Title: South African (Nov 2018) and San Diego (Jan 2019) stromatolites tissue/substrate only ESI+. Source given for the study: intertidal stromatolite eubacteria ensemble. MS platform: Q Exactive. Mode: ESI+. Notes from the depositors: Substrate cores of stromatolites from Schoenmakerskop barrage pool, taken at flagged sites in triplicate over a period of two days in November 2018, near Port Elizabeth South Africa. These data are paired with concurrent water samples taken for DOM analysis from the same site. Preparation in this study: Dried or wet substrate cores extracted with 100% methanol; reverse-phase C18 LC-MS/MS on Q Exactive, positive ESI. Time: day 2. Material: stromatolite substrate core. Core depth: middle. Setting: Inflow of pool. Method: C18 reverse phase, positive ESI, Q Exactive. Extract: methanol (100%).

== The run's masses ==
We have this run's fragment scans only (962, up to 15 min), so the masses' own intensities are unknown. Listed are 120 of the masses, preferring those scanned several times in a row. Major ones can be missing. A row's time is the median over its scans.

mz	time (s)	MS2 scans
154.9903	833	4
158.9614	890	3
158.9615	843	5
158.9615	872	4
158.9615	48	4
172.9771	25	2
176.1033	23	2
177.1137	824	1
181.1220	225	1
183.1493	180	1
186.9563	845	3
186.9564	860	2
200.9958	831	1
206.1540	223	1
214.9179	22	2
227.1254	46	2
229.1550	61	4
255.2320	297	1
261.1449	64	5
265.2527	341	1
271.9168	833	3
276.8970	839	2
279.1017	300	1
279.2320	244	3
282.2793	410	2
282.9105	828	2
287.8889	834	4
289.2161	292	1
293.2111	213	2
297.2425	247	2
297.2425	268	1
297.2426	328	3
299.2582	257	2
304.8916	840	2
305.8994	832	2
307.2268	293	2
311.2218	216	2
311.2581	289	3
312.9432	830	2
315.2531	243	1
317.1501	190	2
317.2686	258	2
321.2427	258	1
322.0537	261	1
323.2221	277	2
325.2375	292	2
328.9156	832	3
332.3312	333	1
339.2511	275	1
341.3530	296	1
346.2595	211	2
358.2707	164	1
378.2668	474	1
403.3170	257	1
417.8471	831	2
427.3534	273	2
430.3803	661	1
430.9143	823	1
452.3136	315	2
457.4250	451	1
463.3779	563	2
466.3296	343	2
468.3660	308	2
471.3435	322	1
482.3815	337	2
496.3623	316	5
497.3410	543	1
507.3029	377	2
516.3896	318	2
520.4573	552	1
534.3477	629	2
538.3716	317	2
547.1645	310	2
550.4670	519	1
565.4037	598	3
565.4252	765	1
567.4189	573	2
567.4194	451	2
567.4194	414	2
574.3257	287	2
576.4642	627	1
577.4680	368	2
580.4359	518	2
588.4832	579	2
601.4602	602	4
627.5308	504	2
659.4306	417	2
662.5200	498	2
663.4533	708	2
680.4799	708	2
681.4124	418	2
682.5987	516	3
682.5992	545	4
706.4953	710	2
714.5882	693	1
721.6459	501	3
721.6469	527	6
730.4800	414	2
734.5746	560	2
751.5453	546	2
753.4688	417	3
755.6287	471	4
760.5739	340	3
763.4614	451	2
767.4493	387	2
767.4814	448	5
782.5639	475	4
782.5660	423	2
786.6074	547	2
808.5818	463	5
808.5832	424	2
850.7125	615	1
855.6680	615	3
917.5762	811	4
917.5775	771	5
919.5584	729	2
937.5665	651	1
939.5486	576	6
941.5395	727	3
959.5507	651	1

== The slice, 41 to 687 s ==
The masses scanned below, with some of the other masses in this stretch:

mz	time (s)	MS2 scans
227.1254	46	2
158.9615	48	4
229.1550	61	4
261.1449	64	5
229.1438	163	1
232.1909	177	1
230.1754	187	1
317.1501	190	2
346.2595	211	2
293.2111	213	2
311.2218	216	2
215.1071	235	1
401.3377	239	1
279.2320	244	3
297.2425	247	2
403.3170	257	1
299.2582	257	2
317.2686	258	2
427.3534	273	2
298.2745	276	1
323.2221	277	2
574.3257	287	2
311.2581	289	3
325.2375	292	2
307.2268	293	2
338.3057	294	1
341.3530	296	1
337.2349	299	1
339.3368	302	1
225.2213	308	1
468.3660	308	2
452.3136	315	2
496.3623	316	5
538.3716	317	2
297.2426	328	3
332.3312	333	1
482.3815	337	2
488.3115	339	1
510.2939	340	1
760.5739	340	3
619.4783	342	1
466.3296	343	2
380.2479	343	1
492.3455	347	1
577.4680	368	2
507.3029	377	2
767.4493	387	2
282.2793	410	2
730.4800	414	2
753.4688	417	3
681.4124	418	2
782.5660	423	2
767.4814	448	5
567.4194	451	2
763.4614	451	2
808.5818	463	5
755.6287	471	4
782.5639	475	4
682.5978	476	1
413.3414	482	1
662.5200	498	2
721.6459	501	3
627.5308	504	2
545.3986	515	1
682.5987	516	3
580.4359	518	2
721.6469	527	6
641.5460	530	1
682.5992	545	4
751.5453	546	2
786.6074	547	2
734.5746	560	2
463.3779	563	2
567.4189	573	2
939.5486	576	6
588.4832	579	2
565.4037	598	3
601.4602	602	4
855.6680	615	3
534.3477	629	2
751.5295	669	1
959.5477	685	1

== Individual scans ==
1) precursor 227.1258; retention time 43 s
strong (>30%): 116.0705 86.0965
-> Fragments with one fitting formula: 86.0965 C5H12N+. No confident formula. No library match.

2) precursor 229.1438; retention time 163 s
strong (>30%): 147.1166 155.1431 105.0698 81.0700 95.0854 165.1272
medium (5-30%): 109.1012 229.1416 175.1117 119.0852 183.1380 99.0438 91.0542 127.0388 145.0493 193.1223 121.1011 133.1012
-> C12H21O4+; most likely C12H20O4 as [M+H]+. No structure assigned.
Annotated peaks:
229.1416 = C12H21O4+ (precursor)
193.1223 = C12H17O2+ (loss of 2 H2O)
183.1380 = C11H19O2+ (loss of CH2O2)
175.1117 = C12H15O+ (loss of 3 H2O)
165.1272 = C11H17O+ (loss of CH2O2 + H2O)
155.1431 = C10H19O+ (loss of C2H2O3)
147.1166 = C11H15+
145.0493 = C6H9O4+ (loss of C6H12)
133.1012 = C10H13+
127.0388 = C6H7O3+
121.1011 = C9H13+
119.0852 = C9H11+
109.1012 = C8H13+
105.0698 = C8H9+
99.0438 = C5H7O2+
95.0854 = C7H11+
91.0542 = C7H7+
81.0700 = C6H9+

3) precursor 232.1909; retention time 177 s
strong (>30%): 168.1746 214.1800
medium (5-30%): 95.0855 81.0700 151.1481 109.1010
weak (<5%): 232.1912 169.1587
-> C12H26NO3+; most likely C12H25NO3 as [M+H]+. No structure assigned. Class: Carboxylic acids and derivatives.
Annotated peaks:
232.1912 = C12H26NO3+ (precursor)
214.1800 = C12H24NO2+ (loss of H2O)
168.1746 = C11H22N+ (loss of CH2O2 + H2O)
151.1481 = C11H19+
109.1010 = C8H13+
95.0855 = C7H11+
81.0700 = C6H9+

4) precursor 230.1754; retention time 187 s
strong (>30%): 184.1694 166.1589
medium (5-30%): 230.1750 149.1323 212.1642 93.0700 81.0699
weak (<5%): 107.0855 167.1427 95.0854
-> The ion is C12H24NO3+.
Annotated peaks:
230.1750 = C12H24NO3+ (precursor)
212.1642 = C12H22NO2+ (loss of H2O)
184.1694 = C11H22NO+ (loss of CH2O2)
167.1427 = C11H19O+ (loss of CH5NO2)
166.1589 = C11H20N+ (loss of CH2O2 + H2O)
149.1323 = C11H17+
107.0855 = C8H11+
93.0700 = C7H9+
81.0699 = C6H9+

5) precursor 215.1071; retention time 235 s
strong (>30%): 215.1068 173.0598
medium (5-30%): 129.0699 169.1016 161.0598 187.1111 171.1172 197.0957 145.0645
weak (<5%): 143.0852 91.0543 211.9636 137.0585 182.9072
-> The ion is C14H15O2+.
Annotated peaks:
215.1068 = C14H15O2+ (precursor)
197.0957 = C14H13O+ (loss of H2O)
187.1111 = C13H15O+ (loss of CO)
173.0598 = C11H9O2+ (loss of C3H6)
171.1172 = C13H15+ (loss of CO2)
169.1016 = C13H13+ (loss of CH2O2)
161.0598 = C10H9O2+ (loss of C4H6)
145.0645 = C10H9O+ (loss of C4H6O)
143.0852 = C11H11+ (loss of C3H4O2)
129.0699 = C10H9+ (loss of C4H6O2)
91.0543 = C7H7+

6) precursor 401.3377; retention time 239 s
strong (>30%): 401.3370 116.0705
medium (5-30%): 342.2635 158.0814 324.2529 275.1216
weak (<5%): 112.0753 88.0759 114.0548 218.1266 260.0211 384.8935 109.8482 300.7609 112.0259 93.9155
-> Mass differences fit C3H9N to 342.2635. Candidate ion formulas, none certain: C22H45N2O4+ 0.86. The first would be C22H44N2O4 as [M+H]+. Under C22H45N2O4+: fragments: 342.2635 C19H36NO4+, 324.2529 C19H34NO3+, 158.0814 C7H12NO3+, 116.0705 C5H10NO2+, 114.0548 C5H8NO2+, 112.0753 C6H10NO+, 88.0759 C4H10NO+. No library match.

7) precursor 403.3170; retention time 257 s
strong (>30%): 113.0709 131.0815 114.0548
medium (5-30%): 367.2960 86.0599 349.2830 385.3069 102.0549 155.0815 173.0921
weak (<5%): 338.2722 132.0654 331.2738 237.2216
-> C21H43N2O5+; most likely C21H42N2O5 as [M+H]+. No structure assigned. Class: Carboxylic acids and derivatives.
Annotated peaks:
385.3069 = C21H41N2O4+ (loss of H2O)
367.2960 = C21H39N2O3+ (loss of 2 H2O)
173.0921 = C7H13N2O3+
155.0815 = C7H11N2O2+
132.0654 = C5H10NO3+
131.0815 = C5H11N2O2+
114.0548 = C5H8NO2+
113.0709 = C5H9N2O+
102.0549 = C4H8NO2+
86.0599 = C4H8NO+

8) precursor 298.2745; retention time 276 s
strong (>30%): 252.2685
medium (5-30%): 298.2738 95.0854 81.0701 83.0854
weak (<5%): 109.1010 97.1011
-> C18H36NO2+; most likely C18H35NO2 as [M+H]+. No structure assigned.
Candidates for C18H35NO2 [M+H]+, with the chance of each:
0.41 2-aminooctadec-9-enoic acid, CCCCCCCCC=CCCCCCCC(N)C(=O)O
0.06 6-dodecylpiperidine-2-carboxylic acid, CCCCCCCCCCCCC1CCCC(C(=O)O)N1
0.53 not listed
Annotated peaks:
298.2738 = C18H36NO2+ (precursor)
252.2685 = C17H34N+ (loss of CH2O2)
109.1010 = C8H13+
95.0854 = C7H11+
83.0854 = C6H11+
81.0701 = C6H9+

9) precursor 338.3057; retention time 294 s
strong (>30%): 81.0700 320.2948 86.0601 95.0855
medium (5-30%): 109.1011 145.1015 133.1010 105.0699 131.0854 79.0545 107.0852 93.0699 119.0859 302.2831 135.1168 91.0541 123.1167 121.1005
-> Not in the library, but it fragments like FA 20:2 offset by +29.0265 = +CH3N. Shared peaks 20, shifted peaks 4. Ion C21H40NO2+, neutral C21H39NO2. The scaffold is a hypothesis.
Annotated peaks:
320.2948 = C21H38NO+ (loss of H2O)
302.2831 = C21H36N+ (loss of 2 H2O)
135.1168 = C10H15+
133.1010 = C10H13+
123.1167 = C9H15+
121.1005 = C9H13+
119.0859 = C9H11+
109.1011 = C8H13+
107.0852 = C8H11+
105.0699 = C8H9+
95.0855 = C7H11+
93.0699 = C7H9+
91.0541 = C7H7+
81.0700 = C6H9+
79.0545 = C6H7+

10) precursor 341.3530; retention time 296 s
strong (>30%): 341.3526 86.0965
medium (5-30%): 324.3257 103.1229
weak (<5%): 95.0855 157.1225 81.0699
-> C21H45N2O+; most likely C21H44N2O as [M+H]+. No structure assigned. Class: Fatty Acyls.
Candidates for C21H44N2O [M+H]+, with the chance of each:
0.11 N-(5-aminopentyl)hexadecanamide, CCCCCCCCCCCCCCCC(=O)NCCCCCN (in silico)
0.89 not listed
Annotated peaks:
341.3526 = C21H45N2O+ (precursor)
324.3257 = C21H42NO+ (loss of NH3)
103.1229 = C5H15N2+
95.0855 = C7H11+
86.0965 = C5H12N+

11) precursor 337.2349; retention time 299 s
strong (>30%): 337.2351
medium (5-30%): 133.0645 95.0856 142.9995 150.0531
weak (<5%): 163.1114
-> C18H34NaO4+; most likely C18H34O4 as [M+Na]+. No structure assigned. Another ion of the same compound would help confirm this.
Annotated peaks:
337.2351 = C18H34NaO4+ (precursor)
163.1114 = C11H15O+
133.0645 = C9H9O+
95.0856 = C7H11+

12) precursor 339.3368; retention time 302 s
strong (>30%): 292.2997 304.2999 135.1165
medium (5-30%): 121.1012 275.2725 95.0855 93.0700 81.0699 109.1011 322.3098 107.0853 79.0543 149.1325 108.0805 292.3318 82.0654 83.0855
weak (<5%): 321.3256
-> C21H43N2O+; most likely C21H42N2O as [M+H]+. No structure assigned.
Annotated peaks:
322.3098 = C21H40NO+ (loss of NH3)
321.3256 = C21H41N2+ (loss of H2O)
304.2999 = C21H38N+ (loss of H2O + NH3)
292.2997 = C20H38N+ (loss of CH5NO)
275.2725 = C20H35+
149.1325 = C11H17+
135.1165 = C10H15+
121.1012 = C9H13+
109.1011 = C8H13+
108.0805 = C7H10N+
107.0853 = C8H11+
95.0855 = C7H11+
93.0700 = C7H9+
83.0855 = C6H11+
82.0654 = C5H8N+
81.0699 = C6H9+
79.0543 = C6H7+

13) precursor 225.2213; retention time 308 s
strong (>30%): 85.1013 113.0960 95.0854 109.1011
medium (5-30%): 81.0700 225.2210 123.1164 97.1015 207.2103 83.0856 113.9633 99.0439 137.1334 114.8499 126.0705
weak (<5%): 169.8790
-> The ion is C15H29O+.
Annotated peaks:
225.2210 = C15H29O+ (precursor)
207.2103 = C15H27+ (loss of H2O)
137.1334 = C10H17+ (loss of C5H12O)
123.1164 = C9H15+
113.0960 = C7H13O+
109.1011 = C8H13+
97.1015 = C7H13+
95.0854 = C7H11+
85.1013 = C6H13+
83.0856 = C6H11+
81.0700 = C6H9+

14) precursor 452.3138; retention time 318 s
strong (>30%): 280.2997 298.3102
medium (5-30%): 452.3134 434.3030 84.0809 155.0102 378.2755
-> Lipid LPE O-17:1 (C22H46NO6P, [M+H]+); chains and positions are not fixed.
Annotated peaks:
452.3134 = C22H47NO6P+ (precursor)
434.3030 = C22H45NO5P+ (loss of H2O)
378.2755 = C19H41NO4P+ (loss of C3H6O2)
298.3102 = C19H40NO+
280.2997 = C19H38N+
155.0102 = C3H8O5P+
84.0809 = C5H10N+

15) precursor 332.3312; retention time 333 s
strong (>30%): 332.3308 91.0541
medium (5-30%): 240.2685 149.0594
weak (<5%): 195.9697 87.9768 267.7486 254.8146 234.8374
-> [M]+ of C23H42N: Benzyl-dimethyl-tetradecylammonium, CCCCCCCCCCCCCC[N+](C)(C)Cc1ccccc1, or an isomer much like it. Class: Benzene and substituted derivatives.
Annotated peaks:
332.3308 = C23H42N+ (precursor)
240.2685 = C16H34N+ (loss of C7H8)
91.0541 = C7H7+

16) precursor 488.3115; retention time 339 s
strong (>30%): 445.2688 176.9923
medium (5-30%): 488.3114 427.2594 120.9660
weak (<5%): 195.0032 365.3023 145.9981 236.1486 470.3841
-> Probably LPE O-18:1, C23H48NO6P, as [M+Na]+.
Annotated peaks:
488.3114 = C23H48NNaO6P+ (precursor)
445.2688 = C21H43NaO6P+ (loss of C2H5N)
427.2594 = C21H41NaO5P+ (loss of C2H7NO)
195.0032 = C3H9NaO6P+
176.9923 = C3H7NaO5P+

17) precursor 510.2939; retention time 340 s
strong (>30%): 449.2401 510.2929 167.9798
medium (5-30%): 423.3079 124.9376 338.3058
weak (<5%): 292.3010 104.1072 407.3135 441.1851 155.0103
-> Elutes with scan 16, and the two masses fit one molecule, C23H48NO6P, as [M+Na]+ there and [M+2Na-H]+ here. Going by this scan only: Candidate ion formulas, none certain: C27H41N3NaO5+ 0.10. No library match.

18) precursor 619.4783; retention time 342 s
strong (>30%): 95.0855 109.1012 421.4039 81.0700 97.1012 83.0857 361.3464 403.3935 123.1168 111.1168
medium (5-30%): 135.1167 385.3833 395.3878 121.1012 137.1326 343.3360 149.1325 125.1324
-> C34H67O9+; most likely C34H66O9 as [M+H]+. No structure assigned.
Annotated peaks:
421.4039 = C28H53O2+
395.3878 = C26H51O2+
149.1325 = C11H17+
137.1326 = C10H17+
135.1167 = C10H15+
125.1324 = C9H17+
123.1168 = C9H15+
121.1012 = C9H13+
111.1168 = C8H15+
109.1012 = C8H13+
97.1012 = C7H13+
95.0855 = C7H11+
83.0857 = C6H11+
81.0700 = C6H9+

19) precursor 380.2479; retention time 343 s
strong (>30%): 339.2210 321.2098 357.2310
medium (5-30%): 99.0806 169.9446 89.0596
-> Fragments with one fitting formula: 99.0806 C6H11O+, 89.0596 C4H9O2+. No confident formula. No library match.

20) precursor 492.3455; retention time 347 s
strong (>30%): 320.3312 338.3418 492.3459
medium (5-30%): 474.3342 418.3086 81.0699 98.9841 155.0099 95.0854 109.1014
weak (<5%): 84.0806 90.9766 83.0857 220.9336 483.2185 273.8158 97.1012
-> Lipid LPE O-20:2 (C25H50NO6P, [M+H]+); chains and positions are not fixed.
Annotated peaks:
492.3459 = C25H51NO6P+ (precursor)
474.3342 = C25H49NO5P+ (loss of H2O)
418.3086 = C22H45NO4P+ (loss of C3H6O2)
338.3418 = C22H44NO+
320.3312 = C22H42N+
155.0099 = C3H8O5P+
109.1014 = C8H13+
98.9841 = H4O4P+
95.0854 = C7H11+
84.0806 = C5H10N+
83.0857 = C6H11+
81.0699 = C6H9+

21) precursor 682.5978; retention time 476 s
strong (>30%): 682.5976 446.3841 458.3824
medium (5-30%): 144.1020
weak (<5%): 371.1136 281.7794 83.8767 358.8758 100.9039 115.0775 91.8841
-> Candidate ion formulas, none certain: C41H80NO6+ 0.77. Under C41H80NO6+: fragments: 458.3824 C26H52NO5+, 446.3841 C25H52NO5+. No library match.

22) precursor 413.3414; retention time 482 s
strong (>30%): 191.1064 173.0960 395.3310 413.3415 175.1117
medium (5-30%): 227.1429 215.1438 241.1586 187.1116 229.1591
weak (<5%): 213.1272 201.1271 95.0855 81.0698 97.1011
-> C28H45O2+; most likely C28H44O2 as [M+H]+. No structure assigned. Class: Steroids and steroid derivatives.
Candidates for C28H44O2 [M+H]+, with the chance of each:
0.20 CC(C)C(C)CCC(C)C1CCC2C3=C(CCC21C)C1(C)CCC(O)CC1=CC3=O (in silico)
0.80 not listed
Annotated peaks:
413.3415 = C28H45O2+ (precursor)
395.3310 = C28H43O+ (loss of H2O)
241.1586 = C17H21O+
229.1591 = C16H21O+
227.1429 = C16H19O+
215.1438 = C15H19O+
213.1272 = C15H17O+
201.1271 = C14H17O+
191.1064 = C12H15O2+
187.1116 = C13H15O+
175.1117 = C12H15O+
173.0960 = C12H13O+
95.0855 = C7H11+

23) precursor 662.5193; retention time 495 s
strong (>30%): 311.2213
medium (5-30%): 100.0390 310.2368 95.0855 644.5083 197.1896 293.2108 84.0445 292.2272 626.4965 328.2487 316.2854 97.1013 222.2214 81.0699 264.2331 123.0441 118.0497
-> C36H72NO9+; most likely C36H71NO9 as [M+H]+. No structure assigned.
Annotated peaks:
644.5083 = C36H70NO8+ (loss of H2O)
626.4965 = C36H68NO7+ (loss of 2 H2O)
328.2487 = C18H34NO4+
316.2854 = C18H38NO3+
311.2213 = C18H31O4+
310.2368 = C18H32NO3+
293.2108 = C18H29O3+
292.2272 = C18H30NO2+
264.2331 = C17H30NO+
222.2214 = C15H28N+
197.1896 = C13H25O+
123.0441 = C7H7O2+
118.0497 = C4H8NO3+
100.0390 = C4H6NO2+
97.1013 = C7H13+
95.0855 = C7H11+
84.0445 = C4H6NO+
81.0699 = C6H9+

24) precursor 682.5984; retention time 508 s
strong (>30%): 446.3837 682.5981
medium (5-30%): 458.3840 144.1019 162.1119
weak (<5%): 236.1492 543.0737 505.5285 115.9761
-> Level 4: C41H80NO6+.
Annotated peaks:
682.5981 = C41H80NO6+ (precursor)
458.3840 = C26H52NO5+
446.3837 = C25H52NO5+
236.1492 = C10H22NO5+
162.1119 = C7H16NO3+

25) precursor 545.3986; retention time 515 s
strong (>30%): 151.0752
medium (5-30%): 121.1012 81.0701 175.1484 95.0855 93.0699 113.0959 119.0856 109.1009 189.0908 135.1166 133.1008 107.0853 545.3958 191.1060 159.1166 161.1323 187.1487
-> Candidate ion formulas, none certain: C37H53O3+ 0.81. Under C37H53O3+: assigned ions: 191.1060 C12H15O2+, 189.0908 C12H13O2+, 187.1487 C14H19+, 175.1484 C13H19+, 161.1323 C12H17+, 159.1166 C12H15+, 151.0752 C9H11O2+, 135.1166 C10H15+, 133.1008 C10H13+, 121.1012 C9H13+, 119.0856 C9H11+, 113.0959 C7H13O+, 109.1009 C8H13+, 107.0853 C8H11+, 95.0855 C7H11+, 93.0699 C7H9+, 81.0701 C6H9+. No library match.

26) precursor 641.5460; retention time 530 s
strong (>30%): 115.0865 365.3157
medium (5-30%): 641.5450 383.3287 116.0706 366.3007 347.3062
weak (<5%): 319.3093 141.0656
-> C37H73N2O6+; most likely C37H72N2O6 as [M+H]+. No structure assigned. Class: Carboxylic acids and derivatives.
Candidates for C37H72N2O6 [M+H]+, with the chance of each:
0.12 CC(C)CCCCCCCCCCCC(CC(=O)NC(CCCN)C(=O)O)OC(=O)CC(O)CCCCCCCCCC(C)C (in silico)
0.04 CC(C)CCCCCCCCCCCC(O)CC(=O)NC(CCCN)C(=O)OC(CCCCCCCCCC(C)C)CC(=O)O (in silico)
0.84 not listed
Annotated peaks:
641.5450 = C37H73N2O6+ (precursor)
366.3007 = C22H40NO3+
365.3157 = C22H41N2O2+
347.3062 = C22H39N2O+
116.0706 = C5H10NO2+
115.0865 = C5H11N2O+

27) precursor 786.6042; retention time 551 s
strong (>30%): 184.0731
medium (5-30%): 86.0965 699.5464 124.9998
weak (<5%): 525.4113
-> PC 36:2, C44H84NO8P, [M+H]+; phosphatidylcholine by its class-specific fragments.
Annotated peaks:
184.0731 = C5H15NO4P+
124.9998 = C2H6O4P+
86.0965 = C5H12N+

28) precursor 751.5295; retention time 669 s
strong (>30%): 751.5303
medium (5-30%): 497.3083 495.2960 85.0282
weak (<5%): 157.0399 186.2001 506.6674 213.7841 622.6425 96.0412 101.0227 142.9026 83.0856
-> Fragments with one fitting formula: 101.0227 C4H5O3+, 85.0282 C4H5O2+, 83.0856 C6H11+. No confident formula. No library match.

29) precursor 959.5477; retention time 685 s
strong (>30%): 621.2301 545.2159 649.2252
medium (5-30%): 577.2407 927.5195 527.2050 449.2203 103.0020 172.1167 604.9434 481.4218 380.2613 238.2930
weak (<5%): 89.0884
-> Mass differences fit CH4O to 927.5195. Fragments with one fitting formula: 103.0020 C3H3O4+. No confident formula. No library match.

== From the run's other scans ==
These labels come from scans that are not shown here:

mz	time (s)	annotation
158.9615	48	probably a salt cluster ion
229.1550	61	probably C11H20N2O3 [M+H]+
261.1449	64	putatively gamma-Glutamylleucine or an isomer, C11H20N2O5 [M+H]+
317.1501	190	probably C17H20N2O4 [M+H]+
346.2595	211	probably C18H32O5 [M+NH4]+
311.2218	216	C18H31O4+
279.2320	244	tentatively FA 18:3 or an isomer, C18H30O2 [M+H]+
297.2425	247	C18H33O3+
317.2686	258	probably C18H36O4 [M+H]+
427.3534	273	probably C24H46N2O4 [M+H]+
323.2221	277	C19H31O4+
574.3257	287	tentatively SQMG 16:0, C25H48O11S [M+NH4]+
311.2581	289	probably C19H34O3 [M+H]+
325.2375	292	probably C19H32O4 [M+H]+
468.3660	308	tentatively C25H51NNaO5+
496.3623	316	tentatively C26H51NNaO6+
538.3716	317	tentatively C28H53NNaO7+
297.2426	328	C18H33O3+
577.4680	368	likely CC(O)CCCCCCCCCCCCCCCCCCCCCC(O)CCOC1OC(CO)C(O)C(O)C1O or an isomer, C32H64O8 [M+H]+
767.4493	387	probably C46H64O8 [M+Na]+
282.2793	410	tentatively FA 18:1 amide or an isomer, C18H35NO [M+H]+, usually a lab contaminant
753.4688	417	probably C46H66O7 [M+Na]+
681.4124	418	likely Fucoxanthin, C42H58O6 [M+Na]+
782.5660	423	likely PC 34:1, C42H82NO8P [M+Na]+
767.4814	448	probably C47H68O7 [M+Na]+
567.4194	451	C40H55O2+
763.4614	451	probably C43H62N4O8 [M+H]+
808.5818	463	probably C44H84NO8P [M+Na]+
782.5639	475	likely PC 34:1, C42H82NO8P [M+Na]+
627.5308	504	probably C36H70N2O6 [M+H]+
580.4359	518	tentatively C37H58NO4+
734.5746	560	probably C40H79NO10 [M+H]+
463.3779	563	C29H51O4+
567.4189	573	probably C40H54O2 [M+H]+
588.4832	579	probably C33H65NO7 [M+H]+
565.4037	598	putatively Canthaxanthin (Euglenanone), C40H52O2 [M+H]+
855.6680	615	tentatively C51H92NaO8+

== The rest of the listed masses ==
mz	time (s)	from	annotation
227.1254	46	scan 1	unknown
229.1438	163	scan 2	probably C12H20O4 [M+H]+
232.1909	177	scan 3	probably C12H25NO3 [M+H]+
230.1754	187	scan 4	C12H24NO3+
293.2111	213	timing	probably [M+H-2H2O]+ of the molecule that gives 346.2595 (C18H32O5)
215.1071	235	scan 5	C14H15O2+
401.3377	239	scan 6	unknown
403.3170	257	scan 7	probably C21H42N2O5 [M+H]+
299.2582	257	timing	probably [M+H-H2O]+ of the molecule that gives 317.2686 (C18H36O4)
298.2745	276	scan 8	probably C18H35NO2 [M+H]+
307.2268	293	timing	probably [M+H-H2O]+ of the molecule that gives 325.2375 (C19H32O4)
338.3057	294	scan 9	C21H40NO2+
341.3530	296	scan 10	probably C21H44N2O [M+H]+
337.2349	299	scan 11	probably C18H34O4 [M+Na]+
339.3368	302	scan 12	probably C21H42N2O [M+H]+
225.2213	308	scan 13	C15H29O+
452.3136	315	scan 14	LPE O-17:1, C22H46NO6P [M+H]+
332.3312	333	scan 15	Benzyl-dimethyl-tetradecylammonium or an isomer, C23H42N [M]+, usually a lab contaminant
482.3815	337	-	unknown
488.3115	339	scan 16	likely LPE O-18:1, C23H48NO6P [M+Na]+
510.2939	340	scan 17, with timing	probably [M+2Na-H]+ of the molecule that gives 488.3115 (likely LPE O-18:1)
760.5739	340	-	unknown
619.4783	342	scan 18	probably C34H66O9 [M+H]+
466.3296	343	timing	probably [M+H]+ of the molecule that gives 488.3115 (likely LPE O-18:1)
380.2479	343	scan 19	unknown
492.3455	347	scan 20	LPE O-20:2, C25H50NO6P [M+H]+
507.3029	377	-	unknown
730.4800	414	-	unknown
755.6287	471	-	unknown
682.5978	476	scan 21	unknown
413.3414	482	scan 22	probably C28H44O2 [M+H]+
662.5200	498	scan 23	probably C36H71NO9 [M+H]+
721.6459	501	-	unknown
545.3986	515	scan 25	unknown
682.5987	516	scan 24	C41H80NO6+
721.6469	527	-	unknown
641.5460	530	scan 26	probably C37H72N2O6 [M+H]+
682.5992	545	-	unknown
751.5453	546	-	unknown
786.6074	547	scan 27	PC 36:2, C44H84NO8P [M+H]+
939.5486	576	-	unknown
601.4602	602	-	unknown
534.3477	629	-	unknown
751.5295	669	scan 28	unknown
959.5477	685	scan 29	unknown

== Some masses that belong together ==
- At 211 s, 2 masses probably come from one molecule, C18H32O5: 346.2595 [M+NH4]+ and 293.2111 [M+H-2H2O]+.
- At 258 s, 2 masses probably come from one molecule, C18H36O4: 317.2686 [M+H]+ and 299.2582 [M+H-H2O]+.
- At 292 s, 2 masses probably come from one molecule, C19H32O4: 325.2375 [M+H]+ and 307.2268 [M+H-H2O]+.
- At 339 s, 3 masses probably come from one molecule, likely LPE O-18:1 (C23H48NO6P): 488.3115 [M+Na]+, 466.3296 [M+H]+ and 510.2939 [M+2Na-H]+.